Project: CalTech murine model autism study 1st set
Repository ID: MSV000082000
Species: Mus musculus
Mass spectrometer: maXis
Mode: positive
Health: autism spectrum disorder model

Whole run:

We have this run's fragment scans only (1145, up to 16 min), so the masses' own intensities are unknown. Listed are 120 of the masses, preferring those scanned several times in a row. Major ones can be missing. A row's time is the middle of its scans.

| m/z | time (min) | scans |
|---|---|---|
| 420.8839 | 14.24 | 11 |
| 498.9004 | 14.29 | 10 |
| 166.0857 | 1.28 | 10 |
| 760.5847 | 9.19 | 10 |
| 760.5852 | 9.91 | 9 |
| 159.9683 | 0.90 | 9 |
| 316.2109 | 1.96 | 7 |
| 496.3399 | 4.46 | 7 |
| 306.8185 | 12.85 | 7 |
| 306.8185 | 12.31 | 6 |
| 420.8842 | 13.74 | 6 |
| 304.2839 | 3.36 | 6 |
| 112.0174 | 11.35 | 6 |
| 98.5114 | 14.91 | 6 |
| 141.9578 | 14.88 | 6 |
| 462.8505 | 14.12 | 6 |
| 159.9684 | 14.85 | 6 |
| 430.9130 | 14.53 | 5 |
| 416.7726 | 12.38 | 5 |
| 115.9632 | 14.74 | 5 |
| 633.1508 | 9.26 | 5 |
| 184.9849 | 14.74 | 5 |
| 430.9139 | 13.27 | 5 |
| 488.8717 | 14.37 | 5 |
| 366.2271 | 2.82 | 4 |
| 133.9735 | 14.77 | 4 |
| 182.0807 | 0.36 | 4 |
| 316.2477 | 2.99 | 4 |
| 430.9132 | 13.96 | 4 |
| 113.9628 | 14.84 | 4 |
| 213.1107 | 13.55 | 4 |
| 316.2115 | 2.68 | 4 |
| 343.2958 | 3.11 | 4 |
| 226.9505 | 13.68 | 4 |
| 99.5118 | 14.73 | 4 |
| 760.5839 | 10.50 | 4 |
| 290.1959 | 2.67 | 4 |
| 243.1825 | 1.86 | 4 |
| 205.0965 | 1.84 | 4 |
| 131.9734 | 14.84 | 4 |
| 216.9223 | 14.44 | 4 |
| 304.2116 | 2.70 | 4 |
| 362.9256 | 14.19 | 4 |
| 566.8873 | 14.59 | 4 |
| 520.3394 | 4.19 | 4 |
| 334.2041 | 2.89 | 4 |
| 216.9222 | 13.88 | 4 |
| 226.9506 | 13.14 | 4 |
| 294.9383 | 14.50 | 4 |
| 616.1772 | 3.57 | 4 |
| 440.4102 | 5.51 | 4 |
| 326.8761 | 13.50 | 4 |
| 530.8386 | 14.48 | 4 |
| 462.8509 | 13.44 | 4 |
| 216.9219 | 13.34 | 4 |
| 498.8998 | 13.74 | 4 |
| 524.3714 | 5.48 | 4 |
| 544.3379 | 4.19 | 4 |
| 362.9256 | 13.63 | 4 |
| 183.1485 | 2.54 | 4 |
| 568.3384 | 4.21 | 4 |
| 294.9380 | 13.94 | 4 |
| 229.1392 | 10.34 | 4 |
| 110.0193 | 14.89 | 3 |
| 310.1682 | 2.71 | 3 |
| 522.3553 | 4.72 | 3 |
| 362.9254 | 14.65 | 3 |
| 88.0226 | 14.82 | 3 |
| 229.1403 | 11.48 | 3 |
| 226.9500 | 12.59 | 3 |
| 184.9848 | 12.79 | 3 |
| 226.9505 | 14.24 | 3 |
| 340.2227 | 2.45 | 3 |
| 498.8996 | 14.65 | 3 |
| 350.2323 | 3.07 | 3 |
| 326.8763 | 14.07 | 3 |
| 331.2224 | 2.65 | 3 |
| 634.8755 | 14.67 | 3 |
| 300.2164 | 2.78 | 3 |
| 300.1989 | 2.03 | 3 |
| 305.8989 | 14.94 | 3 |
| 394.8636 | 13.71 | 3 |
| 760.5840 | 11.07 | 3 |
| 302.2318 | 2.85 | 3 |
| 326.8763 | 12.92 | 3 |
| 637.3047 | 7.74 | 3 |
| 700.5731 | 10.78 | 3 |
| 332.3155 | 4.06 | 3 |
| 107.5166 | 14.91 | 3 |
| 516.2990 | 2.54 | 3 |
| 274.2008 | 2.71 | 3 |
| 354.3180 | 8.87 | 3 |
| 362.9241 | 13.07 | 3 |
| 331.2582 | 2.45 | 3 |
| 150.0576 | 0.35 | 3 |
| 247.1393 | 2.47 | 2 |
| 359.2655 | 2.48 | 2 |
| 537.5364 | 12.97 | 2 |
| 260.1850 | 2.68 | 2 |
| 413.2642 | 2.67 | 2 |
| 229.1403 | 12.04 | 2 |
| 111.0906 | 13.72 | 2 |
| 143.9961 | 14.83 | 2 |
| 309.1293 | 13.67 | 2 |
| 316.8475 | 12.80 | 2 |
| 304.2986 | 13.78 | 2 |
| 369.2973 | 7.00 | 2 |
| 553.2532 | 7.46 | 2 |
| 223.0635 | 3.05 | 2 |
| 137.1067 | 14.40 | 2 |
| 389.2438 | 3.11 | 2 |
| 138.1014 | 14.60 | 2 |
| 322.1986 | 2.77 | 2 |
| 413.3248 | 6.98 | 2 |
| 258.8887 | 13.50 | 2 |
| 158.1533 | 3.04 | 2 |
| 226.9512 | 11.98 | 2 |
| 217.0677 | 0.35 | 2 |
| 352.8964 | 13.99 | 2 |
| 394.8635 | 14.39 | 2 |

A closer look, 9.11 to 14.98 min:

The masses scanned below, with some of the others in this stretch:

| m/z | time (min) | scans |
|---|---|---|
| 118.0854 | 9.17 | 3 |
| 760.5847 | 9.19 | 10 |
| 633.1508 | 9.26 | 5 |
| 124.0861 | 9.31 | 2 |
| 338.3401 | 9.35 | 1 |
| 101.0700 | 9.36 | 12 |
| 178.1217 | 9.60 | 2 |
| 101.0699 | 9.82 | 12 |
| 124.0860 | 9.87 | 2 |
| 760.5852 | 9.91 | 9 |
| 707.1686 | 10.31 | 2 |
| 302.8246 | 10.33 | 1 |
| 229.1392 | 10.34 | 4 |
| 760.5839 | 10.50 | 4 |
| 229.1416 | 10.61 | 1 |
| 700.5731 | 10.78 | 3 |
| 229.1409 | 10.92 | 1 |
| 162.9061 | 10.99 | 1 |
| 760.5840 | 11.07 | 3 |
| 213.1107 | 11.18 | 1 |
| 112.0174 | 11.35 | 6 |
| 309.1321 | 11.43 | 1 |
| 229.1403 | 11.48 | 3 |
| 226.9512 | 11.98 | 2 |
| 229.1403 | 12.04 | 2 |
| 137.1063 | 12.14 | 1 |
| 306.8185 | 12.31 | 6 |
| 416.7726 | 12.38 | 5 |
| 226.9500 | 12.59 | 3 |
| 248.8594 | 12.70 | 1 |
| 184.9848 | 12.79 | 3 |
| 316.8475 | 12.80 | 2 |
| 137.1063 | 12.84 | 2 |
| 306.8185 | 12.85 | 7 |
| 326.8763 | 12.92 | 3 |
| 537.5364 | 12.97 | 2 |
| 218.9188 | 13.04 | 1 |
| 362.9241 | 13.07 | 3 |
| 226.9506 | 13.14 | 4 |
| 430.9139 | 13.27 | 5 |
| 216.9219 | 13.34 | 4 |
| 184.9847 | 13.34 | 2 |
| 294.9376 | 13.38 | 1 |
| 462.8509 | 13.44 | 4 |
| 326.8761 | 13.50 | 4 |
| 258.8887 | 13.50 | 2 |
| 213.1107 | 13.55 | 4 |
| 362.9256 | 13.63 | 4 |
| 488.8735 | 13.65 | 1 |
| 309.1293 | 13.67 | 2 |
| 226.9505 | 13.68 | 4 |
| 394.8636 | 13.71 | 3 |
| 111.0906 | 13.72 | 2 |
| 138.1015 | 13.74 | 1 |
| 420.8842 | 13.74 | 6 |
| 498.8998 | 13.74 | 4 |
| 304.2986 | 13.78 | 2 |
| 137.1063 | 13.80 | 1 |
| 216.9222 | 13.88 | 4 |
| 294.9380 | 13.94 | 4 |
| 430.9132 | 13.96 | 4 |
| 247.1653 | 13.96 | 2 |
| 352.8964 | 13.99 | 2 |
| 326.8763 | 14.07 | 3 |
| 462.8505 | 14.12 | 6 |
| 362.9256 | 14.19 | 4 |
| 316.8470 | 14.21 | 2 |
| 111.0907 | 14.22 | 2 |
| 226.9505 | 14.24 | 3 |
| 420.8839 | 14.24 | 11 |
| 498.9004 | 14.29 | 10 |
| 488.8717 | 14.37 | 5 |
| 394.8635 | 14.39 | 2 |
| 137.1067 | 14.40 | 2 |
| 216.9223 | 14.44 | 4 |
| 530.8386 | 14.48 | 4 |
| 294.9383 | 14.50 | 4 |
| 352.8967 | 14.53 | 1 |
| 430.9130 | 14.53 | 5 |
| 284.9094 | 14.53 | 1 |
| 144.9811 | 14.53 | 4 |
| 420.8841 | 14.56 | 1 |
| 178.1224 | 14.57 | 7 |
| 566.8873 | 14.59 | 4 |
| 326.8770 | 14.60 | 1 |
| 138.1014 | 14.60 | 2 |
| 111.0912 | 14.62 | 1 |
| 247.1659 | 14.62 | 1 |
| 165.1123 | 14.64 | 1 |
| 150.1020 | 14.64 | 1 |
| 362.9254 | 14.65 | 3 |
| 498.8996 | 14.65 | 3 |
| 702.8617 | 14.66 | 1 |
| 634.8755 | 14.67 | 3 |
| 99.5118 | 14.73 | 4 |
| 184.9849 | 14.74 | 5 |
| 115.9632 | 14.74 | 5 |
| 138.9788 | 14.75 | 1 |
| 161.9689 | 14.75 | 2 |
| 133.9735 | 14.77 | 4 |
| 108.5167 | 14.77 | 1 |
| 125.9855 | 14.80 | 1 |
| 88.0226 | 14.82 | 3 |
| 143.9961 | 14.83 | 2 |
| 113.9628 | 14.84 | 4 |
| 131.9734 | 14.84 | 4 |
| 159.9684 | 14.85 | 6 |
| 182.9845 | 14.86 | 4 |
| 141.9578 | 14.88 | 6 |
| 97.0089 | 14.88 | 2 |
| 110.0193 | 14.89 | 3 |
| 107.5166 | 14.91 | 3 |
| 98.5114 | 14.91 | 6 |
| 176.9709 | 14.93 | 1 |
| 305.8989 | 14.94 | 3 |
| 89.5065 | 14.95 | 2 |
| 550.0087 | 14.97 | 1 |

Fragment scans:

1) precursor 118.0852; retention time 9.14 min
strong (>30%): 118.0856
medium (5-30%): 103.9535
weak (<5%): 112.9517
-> Ion formula probably C5H12NO2+. This scan alone may not settle the call.

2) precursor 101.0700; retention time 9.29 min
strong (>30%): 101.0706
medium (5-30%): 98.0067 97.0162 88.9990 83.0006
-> Ion formula probably C4H9N2O+. This scan alone may not settle the call.

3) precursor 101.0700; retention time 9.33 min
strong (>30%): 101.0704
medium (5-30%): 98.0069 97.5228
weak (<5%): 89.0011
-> Ion formula probably C4H9N2O+. This scan alone may not settle the call.

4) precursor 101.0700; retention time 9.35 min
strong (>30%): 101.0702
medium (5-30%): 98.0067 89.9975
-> Ion formula probably C4H9N2O+. This scan alone may not settle the call.

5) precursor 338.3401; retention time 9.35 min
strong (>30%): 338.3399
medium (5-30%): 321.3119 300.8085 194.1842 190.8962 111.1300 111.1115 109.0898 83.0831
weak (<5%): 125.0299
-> Ion formula probably C22H44NO+.

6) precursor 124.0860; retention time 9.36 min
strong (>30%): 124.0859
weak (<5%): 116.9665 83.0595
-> Ion formula probably C6H10N3+. This scan alone may not settle the call.
Assigned peaks:
  m/z 83.0595 C4H7N2+ (C2H3N lost)
  m/z 124.0859 precursor

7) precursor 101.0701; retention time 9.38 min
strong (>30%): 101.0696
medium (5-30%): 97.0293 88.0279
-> Likely formula C4H8N2O ([M+H]+, ion C4H9N2O+).

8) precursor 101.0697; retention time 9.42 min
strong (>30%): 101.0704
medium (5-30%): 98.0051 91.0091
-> Ion formula probably C4H9N2O+.

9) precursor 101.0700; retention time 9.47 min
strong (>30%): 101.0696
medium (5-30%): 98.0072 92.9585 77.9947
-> Ion formula C4H9N2O+; adduct and structure open. This scan alone may not settle the call.

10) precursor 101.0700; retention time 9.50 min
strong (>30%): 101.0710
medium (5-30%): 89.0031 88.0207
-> Ion formula probably C4H9N2O+. This scan alone may not settle the call.

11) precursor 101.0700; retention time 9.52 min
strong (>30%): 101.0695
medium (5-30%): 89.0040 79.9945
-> Ion formula probably C4H9N2O+. This scan alone may not settle the call.

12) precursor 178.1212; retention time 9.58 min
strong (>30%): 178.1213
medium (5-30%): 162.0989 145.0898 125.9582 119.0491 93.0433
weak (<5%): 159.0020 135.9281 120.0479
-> Ion formula probably C11H16NO+. This scan alone may not settle the call.

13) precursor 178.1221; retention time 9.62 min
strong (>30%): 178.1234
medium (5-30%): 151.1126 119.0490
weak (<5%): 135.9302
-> Ion formula C11H16NO+; adduct and structure open. This scan alone may not settle the call.
Assigned peaks:
  m/z 119.0490 C8H7O+ (C3H9N lost)
  m/z 178.1234 precursor

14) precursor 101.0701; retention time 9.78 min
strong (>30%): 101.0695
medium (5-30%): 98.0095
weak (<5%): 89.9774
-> Ion formula C4H9N2O+; adduct and structure open. This scan alone may not settle the call.

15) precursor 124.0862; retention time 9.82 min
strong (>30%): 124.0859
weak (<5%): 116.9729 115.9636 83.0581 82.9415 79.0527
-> Ion formula probably C6H10N3+.

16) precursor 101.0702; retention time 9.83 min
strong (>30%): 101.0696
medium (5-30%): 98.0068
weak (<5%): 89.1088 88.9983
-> Ion formula C4H9N2O+; adduct and structure open. This scan alone may not settle the call.

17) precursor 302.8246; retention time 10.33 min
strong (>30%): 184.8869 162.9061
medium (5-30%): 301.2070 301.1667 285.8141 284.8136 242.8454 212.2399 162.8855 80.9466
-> Mass differences fit H2O to 284.8136. No formula scored well. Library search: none.

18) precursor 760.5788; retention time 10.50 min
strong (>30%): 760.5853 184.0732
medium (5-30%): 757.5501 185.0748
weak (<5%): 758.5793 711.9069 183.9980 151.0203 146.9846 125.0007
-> Likely the lipid PC 34:1 (C42H82NO8P, [M+H]+).
Assigned peaks:
  m/z 184.0732 C5H15NO4P+

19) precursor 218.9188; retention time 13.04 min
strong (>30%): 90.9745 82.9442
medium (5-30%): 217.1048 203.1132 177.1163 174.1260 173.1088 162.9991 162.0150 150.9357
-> Likely inorganic or metal-containing ion.

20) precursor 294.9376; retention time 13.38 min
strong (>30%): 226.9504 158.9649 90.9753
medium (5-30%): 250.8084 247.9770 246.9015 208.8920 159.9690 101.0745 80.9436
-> Likely salt cluster ion.

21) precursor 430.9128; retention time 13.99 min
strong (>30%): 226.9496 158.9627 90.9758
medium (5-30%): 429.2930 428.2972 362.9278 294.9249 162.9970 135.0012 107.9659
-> Likely salt cluster ion. This scan alone may not settle the call.

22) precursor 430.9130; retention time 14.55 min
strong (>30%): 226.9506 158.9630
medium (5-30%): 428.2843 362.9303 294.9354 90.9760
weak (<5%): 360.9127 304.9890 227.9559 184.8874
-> Likely salt cluster ion.

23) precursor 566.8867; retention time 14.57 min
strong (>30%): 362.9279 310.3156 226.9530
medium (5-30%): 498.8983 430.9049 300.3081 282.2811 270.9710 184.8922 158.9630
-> Likely salt cluster ion. This scan alone may not settle the call.

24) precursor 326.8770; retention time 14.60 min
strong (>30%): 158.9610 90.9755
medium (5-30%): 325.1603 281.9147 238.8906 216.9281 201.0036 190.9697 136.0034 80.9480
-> Likely salt cluster ion: C2H4O4Cl2F3Na3K+.

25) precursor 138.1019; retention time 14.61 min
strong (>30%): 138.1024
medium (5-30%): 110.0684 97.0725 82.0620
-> Ion formula C7H12N3+; adduct and structure open.

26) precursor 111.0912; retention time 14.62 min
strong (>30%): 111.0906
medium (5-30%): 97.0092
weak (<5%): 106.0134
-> Ion formula probably C6H11N2+. This scan alone may not settle the call.

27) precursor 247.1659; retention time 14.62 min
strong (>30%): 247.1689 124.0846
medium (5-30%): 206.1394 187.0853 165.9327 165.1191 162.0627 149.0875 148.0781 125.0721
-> Ion formula probably C12H19N6+. This scan alone may not settle the call. Some main peaks are unassigned, so the spectrum may be mixed.

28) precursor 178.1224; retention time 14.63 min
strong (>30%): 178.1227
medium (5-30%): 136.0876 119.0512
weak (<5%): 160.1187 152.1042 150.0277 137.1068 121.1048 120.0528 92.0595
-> Ion formula C11H16NO+; adduct and structure open. This scan alone may not settle the call.

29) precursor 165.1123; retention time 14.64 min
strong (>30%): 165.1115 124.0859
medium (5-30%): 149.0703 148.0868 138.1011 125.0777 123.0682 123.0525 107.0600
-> Ion formula probably C8H13N4+. This scan alone may not settle the call.
Assigned peaks:
  m/z 107.0600 C6H7N2+ (C2H6N2 lost)
  m/z 124.0859 C6H10N3+ (C2H3N lost)
  m/z 138.1011 C7H12N3+ (HCN lost)
  m/z 148.0868 C8H10N3+ (NH3 lost)
  m/z 165.1115 precursor

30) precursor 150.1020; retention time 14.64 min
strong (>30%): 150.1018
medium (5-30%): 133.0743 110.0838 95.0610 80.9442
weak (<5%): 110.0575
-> Likely formula C8H11N3 ([M+H]+, ion C8H12N3+).
Assigned peaks:
  m/z 95.0610 C5H7N2+ (C3H5N lost)
  m/z 133.0743 C8H9N2+ (NH3 lost)
  m/z 150.1018 precursor

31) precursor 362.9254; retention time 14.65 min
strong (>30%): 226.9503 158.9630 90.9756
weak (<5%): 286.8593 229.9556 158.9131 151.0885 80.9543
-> Likely salt cluster ion.

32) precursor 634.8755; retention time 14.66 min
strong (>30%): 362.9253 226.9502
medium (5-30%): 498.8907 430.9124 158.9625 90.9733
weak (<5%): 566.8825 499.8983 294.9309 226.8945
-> Likely salt cluster ion.

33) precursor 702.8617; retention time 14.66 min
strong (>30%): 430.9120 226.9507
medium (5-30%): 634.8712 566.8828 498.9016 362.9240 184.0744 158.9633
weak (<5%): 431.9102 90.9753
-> Likely salt cluster ion.

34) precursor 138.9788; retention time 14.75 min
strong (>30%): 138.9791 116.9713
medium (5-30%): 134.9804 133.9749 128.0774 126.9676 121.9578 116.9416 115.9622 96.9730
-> Likely inorganic or metal-containing ion.

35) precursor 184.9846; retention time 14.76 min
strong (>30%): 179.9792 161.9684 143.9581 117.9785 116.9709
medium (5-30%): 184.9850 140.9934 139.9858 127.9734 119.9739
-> Likely inorganic or metal-containing ion.

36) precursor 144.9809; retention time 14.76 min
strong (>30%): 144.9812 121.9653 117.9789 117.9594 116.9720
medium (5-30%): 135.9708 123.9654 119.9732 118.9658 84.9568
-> Likely inorganic or metal-containing ion.

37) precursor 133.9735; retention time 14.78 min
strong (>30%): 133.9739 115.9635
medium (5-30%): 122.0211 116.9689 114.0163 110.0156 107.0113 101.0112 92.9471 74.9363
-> Likely nickel adduct ion: NiC2H6NO2+.

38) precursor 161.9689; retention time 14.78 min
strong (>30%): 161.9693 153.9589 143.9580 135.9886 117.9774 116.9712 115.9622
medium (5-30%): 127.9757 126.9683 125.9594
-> Likely inorganic or metal-containing ion. This scan alone may not settle the call.

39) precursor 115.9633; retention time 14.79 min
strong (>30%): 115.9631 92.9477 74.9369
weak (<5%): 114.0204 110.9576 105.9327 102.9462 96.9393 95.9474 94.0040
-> Likely inorganic or metal-containing ion.

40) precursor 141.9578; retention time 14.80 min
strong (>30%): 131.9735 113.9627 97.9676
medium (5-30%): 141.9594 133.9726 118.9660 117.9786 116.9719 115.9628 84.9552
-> Likely inorganic or metal-containing ion.

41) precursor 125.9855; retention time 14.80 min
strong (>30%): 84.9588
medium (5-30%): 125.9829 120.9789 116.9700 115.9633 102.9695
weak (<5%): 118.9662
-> Likely inorganic or metal-containing ion.

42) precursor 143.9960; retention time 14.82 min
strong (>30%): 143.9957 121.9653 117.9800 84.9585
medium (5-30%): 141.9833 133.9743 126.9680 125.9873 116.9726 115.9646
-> Likely inorganic or metal-containing ion.

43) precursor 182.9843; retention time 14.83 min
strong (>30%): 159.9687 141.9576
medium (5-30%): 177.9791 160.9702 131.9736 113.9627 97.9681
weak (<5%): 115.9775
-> Likely inorganic or metal-containing ion.

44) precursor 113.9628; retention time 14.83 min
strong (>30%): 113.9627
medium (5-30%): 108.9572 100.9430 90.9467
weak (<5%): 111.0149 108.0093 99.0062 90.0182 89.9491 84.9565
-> Likely inorganic or metal-containing ion.

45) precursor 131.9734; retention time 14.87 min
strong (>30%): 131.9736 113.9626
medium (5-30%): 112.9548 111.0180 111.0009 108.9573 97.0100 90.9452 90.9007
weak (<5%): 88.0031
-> Likely inorganic or metal-containing ion.

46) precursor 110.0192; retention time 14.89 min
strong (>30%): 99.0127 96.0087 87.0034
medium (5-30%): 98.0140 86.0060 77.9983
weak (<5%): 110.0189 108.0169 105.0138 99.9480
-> Likely inorganic or metal-containing ion.

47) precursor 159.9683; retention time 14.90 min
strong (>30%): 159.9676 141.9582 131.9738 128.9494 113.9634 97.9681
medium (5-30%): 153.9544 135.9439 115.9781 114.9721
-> Likely inorganic or metal-containing ion.

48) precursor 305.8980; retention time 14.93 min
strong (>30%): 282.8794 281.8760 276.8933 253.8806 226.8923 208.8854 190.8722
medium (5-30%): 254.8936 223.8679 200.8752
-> Likely inorganic or metal-containing ion. This scan alone may not settle the call.

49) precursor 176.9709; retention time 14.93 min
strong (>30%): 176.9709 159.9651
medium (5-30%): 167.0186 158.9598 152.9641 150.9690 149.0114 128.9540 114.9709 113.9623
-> Ion formula probably CH7O6P2+.

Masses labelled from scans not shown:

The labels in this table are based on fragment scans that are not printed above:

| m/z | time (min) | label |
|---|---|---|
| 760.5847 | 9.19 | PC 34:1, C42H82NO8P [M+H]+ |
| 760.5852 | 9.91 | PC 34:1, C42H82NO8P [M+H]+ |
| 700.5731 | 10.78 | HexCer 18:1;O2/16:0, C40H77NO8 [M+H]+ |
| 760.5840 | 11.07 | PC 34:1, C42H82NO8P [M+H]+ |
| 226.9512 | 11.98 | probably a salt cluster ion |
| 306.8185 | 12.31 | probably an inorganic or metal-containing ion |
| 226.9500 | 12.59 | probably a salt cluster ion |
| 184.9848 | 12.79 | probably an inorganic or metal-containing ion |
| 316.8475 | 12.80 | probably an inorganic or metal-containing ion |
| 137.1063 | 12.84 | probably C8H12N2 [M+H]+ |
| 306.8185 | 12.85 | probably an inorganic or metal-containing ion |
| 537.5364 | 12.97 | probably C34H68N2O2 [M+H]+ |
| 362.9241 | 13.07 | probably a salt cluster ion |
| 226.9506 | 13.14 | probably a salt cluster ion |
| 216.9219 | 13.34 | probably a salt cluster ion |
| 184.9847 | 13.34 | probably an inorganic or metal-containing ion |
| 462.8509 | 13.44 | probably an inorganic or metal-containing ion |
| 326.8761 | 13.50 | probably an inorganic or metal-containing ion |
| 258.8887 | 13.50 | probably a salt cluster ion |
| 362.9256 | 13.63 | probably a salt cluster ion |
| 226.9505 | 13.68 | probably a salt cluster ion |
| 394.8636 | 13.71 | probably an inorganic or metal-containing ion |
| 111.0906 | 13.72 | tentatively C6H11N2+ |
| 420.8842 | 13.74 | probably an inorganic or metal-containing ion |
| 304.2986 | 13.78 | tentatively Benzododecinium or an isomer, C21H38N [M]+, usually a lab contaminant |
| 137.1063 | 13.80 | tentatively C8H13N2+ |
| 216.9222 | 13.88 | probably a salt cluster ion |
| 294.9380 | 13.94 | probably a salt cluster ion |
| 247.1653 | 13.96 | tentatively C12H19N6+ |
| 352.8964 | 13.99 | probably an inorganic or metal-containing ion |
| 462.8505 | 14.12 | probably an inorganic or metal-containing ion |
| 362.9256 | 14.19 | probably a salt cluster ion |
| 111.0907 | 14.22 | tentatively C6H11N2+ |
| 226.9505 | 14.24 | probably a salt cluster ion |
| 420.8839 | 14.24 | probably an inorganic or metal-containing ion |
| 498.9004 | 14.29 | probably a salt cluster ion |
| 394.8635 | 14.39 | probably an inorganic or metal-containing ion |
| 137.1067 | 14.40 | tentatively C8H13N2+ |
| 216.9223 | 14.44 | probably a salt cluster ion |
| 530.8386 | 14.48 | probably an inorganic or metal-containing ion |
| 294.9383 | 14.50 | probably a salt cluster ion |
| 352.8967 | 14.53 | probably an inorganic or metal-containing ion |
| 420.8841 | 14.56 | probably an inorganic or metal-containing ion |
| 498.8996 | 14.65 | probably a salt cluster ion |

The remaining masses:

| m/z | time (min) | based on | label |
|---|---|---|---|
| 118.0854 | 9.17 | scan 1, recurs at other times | tentatively C5H12NO2+ (perhaps background, or a peak's tail) |
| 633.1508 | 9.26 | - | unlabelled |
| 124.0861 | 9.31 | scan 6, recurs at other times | tentatively C6H10N3+ (perhaps background, or a peak's tail) |
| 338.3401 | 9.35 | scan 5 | tentatively C22H44NO+ |
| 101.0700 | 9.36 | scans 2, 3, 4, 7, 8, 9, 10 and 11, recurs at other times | probably C4H8N2O [M+H]+ (perhaps background, or a peak's tail) |
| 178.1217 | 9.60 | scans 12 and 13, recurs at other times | tentatively C11H16NO+ (perhaps background, or a peak's tail) |
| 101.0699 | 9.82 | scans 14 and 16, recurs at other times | probably C4H9N2O+ (perhaps background, or a peak's tail) |
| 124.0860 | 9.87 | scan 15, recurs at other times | tentatively C6H10N3+ (perhaps background, or a peak's tail) |
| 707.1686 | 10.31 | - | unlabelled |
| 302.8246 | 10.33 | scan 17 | unlabelled |
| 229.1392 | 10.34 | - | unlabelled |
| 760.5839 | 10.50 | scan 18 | likely PC 34:1, C42H82NO8P [M+H]+ |
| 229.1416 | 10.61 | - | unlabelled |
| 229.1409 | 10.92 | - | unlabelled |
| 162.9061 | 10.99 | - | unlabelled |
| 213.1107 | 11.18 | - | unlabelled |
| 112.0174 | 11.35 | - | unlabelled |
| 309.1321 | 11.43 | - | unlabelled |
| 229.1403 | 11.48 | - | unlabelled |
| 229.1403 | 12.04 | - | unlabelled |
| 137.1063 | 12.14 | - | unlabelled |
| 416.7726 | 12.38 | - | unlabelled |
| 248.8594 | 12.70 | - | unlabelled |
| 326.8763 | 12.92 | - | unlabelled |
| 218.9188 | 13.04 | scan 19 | probably an inorganic or metal-containing ion |
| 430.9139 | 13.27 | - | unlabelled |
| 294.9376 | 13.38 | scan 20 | probably a salt cluster ion |
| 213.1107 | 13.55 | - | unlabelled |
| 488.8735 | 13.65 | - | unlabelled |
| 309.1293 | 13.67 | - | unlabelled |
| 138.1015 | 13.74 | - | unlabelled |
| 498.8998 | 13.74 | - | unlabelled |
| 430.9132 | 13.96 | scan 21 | probably a salt cluster ion |
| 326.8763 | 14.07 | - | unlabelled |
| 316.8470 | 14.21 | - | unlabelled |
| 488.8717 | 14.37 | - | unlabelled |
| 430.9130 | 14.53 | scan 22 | probably a salt cluster ion |
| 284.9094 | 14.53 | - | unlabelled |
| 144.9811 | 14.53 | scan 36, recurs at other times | probably an inorganic or metal-containing ion (perhaps background, or a peak's tail) |
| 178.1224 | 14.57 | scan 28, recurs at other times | probably C11H16NO+ (perhaps background, or a peak's tail) |
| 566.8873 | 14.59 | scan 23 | probably a salt cluster ion |
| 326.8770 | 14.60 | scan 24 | probably a salt cluster ion |
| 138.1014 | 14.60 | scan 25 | probably C7H12N3+ |
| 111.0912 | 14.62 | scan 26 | tentatively C6H11N2+ |
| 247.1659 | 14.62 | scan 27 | tentatively C12H19N6+ (the spectrum may be mixed) |
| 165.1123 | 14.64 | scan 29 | tentatively C8H13N4+ |
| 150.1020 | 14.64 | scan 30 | probably C8H11N3 [M+H]+ |
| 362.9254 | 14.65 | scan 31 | probably a salt cluster ion |
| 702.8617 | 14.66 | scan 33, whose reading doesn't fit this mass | unlabelled |
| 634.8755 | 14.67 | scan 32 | probably a salt cluster ion |
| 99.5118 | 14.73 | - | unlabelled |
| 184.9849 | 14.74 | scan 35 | probably an inorganic or metal-containing ion |
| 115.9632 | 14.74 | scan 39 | probably an inorganic or metal-containing ion |
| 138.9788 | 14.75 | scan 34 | probably an inorganic or metal-containing ion |
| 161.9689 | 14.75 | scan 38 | probably an inorganic or metal-containing ion |
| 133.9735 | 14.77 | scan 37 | probably a nickel adduct ion |
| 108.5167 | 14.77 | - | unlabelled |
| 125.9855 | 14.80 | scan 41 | probably an inorganic or metal-containing ion |
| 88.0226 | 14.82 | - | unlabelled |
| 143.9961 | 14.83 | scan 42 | probably an inorganic or metal-containing ion |
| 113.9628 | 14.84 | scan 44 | probably an inorganic or metal-containing ion |
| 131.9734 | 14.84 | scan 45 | probably an inorganic or metal-containing ion |
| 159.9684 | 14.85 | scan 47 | probably an inorganic or metal-containing ion |
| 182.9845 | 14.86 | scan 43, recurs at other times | probably an inorganic or metal-containing ion (perhaps background, or a peak's tail) |
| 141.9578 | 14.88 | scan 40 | probably an inorganic or metal-containing ion |
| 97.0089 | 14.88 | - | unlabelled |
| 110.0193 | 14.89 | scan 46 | probably an inorganic or metal-containing ion |
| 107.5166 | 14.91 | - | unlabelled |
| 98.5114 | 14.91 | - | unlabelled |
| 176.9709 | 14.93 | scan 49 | tentatively CH7O6P2+ |
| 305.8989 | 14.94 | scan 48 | probably an inorganic or metal-containing ion |
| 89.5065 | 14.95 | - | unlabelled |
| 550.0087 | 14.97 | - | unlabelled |